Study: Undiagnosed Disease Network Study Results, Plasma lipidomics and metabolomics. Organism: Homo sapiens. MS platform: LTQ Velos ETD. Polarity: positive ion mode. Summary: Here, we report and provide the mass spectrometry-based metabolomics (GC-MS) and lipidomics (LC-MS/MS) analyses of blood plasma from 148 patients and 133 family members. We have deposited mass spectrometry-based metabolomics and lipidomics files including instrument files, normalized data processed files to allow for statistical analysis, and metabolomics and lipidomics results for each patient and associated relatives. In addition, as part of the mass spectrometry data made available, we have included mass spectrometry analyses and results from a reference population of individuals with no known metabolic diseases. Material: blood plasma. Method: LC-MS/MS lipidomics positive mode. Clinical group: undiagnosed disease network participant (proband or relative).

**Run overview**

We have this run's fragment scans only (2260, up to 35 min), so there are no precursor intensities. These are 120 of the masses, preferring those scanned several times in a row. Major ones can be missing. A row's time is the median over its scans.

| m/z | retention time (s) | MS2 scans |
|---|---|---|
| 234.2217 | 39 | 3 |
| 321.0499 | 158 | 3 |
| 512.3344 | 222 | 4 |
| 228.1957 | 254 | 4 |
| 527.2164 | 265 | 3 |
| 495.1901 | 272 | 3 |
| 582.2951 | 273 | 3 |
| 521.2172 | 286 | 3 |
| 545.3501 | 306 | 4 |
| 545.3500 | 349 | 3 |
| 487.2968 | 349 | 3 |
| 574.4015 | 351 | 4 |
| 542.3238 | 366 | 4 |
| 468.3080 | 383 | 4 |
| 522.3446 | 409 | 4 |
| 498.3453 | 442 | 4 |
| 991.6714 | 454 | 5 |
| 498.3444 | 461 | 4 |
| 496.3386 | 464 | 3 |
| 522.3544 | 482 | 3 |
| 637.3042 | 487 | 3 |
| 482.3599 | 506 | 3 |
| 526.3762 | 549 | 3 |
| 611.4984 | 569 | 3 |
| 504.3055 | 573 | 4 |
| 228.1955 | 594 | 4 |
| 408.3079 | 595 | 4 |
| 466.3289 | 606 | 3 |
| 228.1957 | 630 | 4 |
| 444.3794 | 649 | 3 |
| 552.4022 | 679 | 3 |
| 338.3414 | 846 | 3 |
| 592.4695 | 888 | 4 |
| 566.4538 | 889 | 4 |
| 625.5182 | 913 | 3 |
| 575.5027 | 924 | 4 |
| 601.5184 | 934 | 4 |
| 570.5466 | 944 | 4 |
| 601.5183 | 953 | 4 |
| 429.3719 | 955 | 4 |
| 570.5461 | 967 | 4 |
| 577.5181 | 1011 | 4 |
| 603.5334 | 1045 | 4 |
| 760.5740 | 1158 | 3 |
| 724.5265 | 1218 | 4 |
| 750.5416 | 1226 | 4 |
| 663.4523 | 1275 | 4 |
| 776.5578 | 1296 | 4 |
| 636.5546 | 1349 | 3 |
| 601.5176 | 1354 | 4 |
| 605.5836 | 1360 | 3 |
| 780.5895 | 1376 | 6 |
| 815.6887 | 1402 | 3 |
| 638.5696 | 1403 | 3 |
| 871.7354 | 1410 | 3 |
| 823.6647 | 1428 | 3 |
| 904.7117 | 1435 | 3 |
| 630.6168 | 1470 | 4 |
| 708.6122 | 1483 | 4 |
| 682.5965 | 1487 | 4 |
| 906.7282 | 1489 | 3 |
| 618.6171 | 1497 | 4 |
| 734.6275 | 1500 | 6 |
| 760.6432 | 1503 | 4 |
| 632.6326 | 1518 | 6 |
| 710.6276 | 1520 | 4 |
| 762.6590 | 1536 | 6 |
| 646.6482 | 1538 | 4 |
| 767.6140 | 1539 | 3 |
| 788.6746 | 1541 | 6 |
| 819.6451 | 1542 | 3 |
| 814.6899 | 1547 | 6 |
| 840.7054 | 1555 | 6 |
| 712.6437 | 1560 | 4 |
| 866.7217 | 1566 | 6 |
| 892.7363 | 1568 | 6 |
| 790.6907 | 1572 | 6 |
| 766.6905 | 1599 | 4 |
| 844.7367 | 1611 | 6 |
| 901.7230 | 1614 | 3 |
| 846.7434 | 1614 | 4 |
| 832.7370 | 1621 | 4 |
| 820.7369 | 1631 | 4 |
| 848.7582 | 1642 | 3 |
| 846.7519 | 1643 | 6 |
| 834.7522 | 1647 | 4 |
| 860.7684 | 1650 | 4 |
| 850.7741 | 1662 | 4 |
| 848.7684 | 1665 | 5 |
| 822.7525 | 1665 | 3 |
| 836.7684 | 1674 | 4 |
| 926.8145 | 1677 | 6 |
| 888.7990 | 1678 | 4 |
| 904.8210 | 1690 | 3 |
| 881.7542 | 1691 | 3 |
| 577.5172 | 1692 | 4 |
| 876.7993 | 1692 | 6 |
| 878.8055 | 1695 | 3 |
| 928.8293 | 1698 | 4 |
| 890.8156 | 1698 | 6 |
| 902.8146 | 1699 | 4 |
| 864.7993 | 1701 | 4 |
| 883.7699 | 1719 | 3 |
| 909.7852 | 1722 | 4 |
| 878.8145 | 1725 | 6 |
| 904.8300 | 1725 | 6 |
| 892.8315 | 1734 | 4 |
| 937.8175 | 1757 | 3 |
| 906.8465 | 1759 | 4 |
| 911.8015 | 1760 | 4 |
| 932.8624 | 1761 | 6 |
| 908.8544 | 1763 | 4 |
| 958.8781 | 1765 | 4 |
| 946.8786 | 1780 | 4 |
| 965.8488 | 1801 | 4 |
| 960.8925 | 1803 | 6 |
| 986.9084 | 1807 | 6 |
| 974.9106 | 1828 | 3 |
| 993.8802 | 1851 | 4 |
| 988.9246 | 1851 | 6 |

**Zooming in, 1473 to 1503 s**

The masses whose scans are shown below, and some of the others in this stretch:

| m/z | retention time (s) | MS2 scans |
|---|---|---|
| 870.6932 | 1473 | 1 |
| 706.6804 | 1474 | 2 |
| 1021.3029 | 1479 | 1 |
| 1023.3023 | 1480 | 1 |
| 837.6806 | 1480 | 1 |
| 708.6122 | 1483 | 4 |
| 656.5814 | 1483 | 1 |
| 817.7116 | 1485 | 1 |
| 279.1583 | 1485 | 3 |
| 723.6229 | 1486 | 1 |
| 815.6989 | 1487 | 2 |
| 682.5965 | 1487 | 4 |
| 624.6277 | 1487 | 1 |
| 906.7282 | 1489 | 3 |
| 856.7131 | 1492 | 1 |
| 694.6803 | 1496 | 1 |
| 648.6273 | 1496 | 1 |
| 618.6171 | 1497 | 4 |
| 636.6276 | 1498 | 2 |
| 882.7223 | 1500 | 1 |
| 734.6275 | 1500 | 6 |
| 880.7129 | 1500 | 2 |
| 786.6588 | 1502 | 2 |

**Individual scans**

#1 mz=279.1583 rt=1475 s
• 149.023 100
Ion C16H23O4+, likely [M+H]+ of C16H22O4; structure open. Confidence 0.79. Class: Benzene and substituted derivatives.
Assigned peaks: 149.023 C8H5O3+
Ranked candidates for C16H22O4 [M+H]+: Dibutyl phthalate, CCCCOC(=O)c1ccccc1C(=O)OCCCC 27%; Diisobutyl phthalate, CC(C)COC(=O)c1ccccc1C(=O)OCC(C)C 7%; Octyl hydrogen phthalate, CCCCCCCCOC(=O)c1ccccc1C(=O)O 7%; none of these 59%

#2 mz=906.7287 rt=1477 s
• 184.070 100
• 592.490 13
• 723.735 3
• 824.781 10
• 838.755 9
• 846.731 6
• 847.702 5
Tentative composition C54H101NO7P+.

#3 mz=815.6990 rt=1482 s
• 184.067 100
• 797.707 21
Tentative composition C47H96N2O6P+. Some main peaks are unassigned, so the spectrum may be mixed.

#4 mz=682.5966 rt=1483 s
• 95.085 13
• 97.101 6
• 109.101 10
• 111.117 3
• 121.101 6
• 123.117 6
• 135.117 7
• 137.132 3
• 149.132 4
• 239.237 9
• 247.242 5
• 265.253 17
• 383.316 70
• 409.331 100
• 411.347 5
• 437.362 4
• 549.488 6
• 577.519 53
[M+NH4]+ of TG 38:1, C41H76O6 (rule-based lipid annotation).
Assigned peaks: 577.519 C37H69O4+; 549.488 C35H65O4+; 437.362 C27H49O4+; 411.347 C25H47O4+; 409.331 C25H45O4+; 383.316 C23H43O4+; 265.253 C18H33O+; 247.242 C18H31+; 239.237 C16H31O+; 135.117 C10H15+; 123.117 C9H15+; 121.101 C9H13+; 109.101 C8H13+; 97.101 C7H13+; 95.085 C7H11+

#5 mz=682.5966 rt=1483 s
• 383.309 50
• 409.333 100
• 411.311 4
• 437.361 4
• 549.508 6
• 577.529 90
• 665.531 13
The ion is C41H80NO6+. This scan alone may not settle the call.

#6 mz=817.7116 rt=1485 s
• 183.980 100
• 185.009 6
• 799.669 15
Tentative composition C47H98N2O6P+. This scan alone may not settle the call.

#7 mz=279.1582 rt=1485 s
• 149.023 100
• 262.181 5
Ion C16H23O4+, likely [M+H]+ of C16H22O4; structure open. Confidence 0.88. Class: Benzene and substituted derivatives.
Assigned peaks: 149.023 C8H5O3+
Ranked candidates for C16H22O4 [M+H]+: Diisobutyl phthalate, CC(C)COC(=O)c1ccccc1C(=O)OCC(C)C 29%; Dibutyl phthalate, CCCCOC(=O)c1ccccc1C(=O)OCCCC 8%; Octyl hydrogen phthalate, CCCCCCCCOC(=O)c1ccccc1C(=O)O 7%; MEHP, CCCCC(CC)COC(=O)c1ccccc1C(=O)O 5%; none of these 51%

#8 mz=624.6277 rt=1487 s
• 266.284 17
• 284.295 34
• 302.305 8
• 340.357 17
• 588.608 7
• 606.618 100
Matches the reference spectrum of Cer 40:0;O2: C40H81NO3, ion [M+H]+.
Assigned peaks: 606.618 C40H80NO2+ (H2O lost); 588.608 C40H78NO+ (2 H2O lost); 340.357 C22H46NO+; 302.305 C18H40NO2+; 284.295 C18H38NO+; 266.284 C18H36N+

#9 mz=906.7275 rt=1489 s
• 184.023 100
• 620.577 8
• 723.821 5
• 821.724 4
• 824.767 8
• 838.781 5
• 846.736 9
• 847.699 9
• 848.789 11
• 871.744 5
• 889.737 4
Tentative composition C54H101NO7P+. This scan alone may not settle the call.

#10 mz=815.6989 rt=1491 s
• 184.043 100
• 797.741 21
Ion C47H96N2O6P+, likely [M+H]+ of C47H95N2O6P; structure open. This scan alone may not settle the call. Confidence 0.78.

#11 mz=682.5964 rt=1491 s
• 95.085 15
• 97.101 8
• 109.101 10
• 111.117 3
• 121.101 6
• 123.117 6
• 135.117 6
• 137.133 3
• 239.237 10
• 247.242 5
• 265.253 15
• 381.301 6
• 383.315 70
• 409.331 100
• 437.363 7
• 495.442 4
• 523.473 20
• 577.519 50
triacylglycerol; TG 38:1; C41H76O6; [M+NH4]+.
Assigned peaks: 577.519 C37H69O4+; 523.473 C33H63O4+; 495.442 C31H59O4+; 437.363 C27H49O4+; 409.331 C25H45O4+; 383.315 C23H43O4+; 381.301 C23H41O4+; 265.253 C18H33O+; 247.242 C18H31+; 239.237 C16H31O+; 135.117 C10H15+; 123.117 C9H15+; 121.101 C9H13+; 109.101 C8H13+; 97.101 C7H13+; 95.085 C7H11+

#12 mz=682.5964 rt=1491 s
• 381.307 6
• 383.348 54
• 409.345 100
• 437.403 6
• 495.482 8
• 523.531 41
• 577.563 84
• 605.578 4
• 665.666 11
Tentative composition C41H80NO6+. This scan alone may not settle the call. Some main peaks are unassigned, so the spectrum may be mixed.

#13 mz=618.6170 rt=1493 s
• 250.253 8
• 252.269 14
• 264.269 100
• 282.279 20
Level 3: Cer 18:1;O2/23:0 | C41H81NO3 | [M+H-H2O]+. Double-bond positions are not determined.
Assigned peaks: 282.279 C18H36NO+; 264.269 C18H34N+; 252.269 C17H34N+; 250.253 C17H32N+

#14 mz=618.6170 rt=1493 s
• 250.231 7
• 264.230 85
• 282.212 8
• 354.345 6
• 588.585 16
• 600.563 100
The ion is C41H80NO2+. This scan alone may not settle the call.

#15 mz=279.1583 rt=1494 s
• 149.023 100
Ion C16H23O4+, likely [M+H]+ of C16H22O4; structure open. Confidence 0.90. Class: Benzene and substituted derivatives.
Assigned peaks: 149.023 C8H5O3+
Ranked candidates for C16H22O4 [M+H]+: Dibutyl phthalate, CCCCOC(=O)c1ccccc1C(=O)OCCCC 29%; Diisobutyl phthalate, CC(C)COC(=O)c1ccccc1C(=O)OCC(C)C 7%; Octyl hydrogen phthalate, CCCCCCCCOC(=O)c1ccccc1C(=O)O 5%; none of these 59%

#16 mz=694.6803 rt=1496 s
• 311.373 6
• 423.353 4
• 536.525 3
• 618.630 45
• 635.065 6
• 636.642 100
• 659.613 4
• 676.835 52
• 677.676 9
Reads as inorganic or metal-containing ion. Confidence 0.65.

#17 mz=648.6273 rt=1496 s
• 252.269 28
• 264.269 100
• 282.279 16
Lipid: Cer 18:1;O2/24:1 (C42H81NO3, [M+H]+).
Assigned peaks: 282.279 C18H36NO+; 264.269 C18H34N+; 252.269 C17H34N+

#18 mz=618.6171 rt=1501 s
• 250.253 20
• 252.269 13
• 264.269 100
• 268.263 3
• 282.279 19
[M+H-H2O]+ of Cer 18:1;O2/23:0, C41H81NO3 (rule-based lipid annotation).
Assigned peaks: 282.279 C18H36NO+; 264.269 C18H34N+; 252.269 C17H34N+; 250.253 C17H32N+

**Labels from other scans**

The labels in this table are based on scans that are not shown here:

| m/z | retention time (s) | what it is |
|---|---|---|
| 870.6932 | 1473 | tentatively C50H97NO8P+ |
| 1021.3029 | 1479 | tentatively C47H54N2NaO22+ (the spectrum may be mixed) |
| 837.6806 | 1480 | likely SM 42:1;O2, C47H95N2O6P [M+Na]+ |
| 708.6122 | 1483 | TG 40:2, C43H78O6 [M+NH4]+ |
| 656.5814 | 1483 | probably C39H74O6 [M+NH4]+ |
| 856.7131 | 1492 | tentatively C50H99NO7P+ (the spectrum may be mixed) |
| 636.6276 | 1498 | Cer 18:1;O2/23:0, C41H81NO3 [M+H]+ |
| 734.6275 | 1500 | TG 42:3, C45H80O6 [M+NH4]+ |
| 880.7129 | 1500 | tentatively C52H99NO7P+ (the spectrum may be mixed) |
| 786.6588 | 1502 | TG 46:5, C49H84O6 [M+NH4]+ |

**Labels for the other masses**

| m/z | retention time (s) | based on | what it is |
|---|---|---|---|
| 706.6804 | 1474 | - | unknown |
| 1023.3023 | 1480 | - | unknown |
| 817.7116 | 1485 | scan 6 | tentatively C47H98N2O6P+ |
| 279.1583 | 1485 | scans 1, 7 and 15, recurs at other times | probably C16H22O4 [M+H]+ (perhaps background, or a peak's tail) |
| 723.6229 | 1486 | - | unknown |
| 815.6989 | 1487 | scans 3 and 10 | probably C47H95N2O6P [M+H]+ |
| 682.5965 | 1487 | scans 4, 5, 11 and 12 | TG 38:1, C41H76O6 [M+NH4]+ |
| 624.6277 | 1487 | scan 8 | putatively Cer 40:0;O2, C40H81NO3 [M+H]+ |
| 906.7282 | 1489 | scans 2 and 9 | tentatively C54H101NO7P+ |
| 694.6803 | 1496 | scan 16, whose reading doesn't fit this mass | unknown |
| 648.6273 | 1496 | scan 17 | Cer 18:1;O2/24:1, C42H81NO3 [M+H]+ |
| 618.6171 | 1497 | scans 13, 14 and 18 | Cer 18:1;O2/23:0, C41H81NO3 [M+H-H2O]+ |
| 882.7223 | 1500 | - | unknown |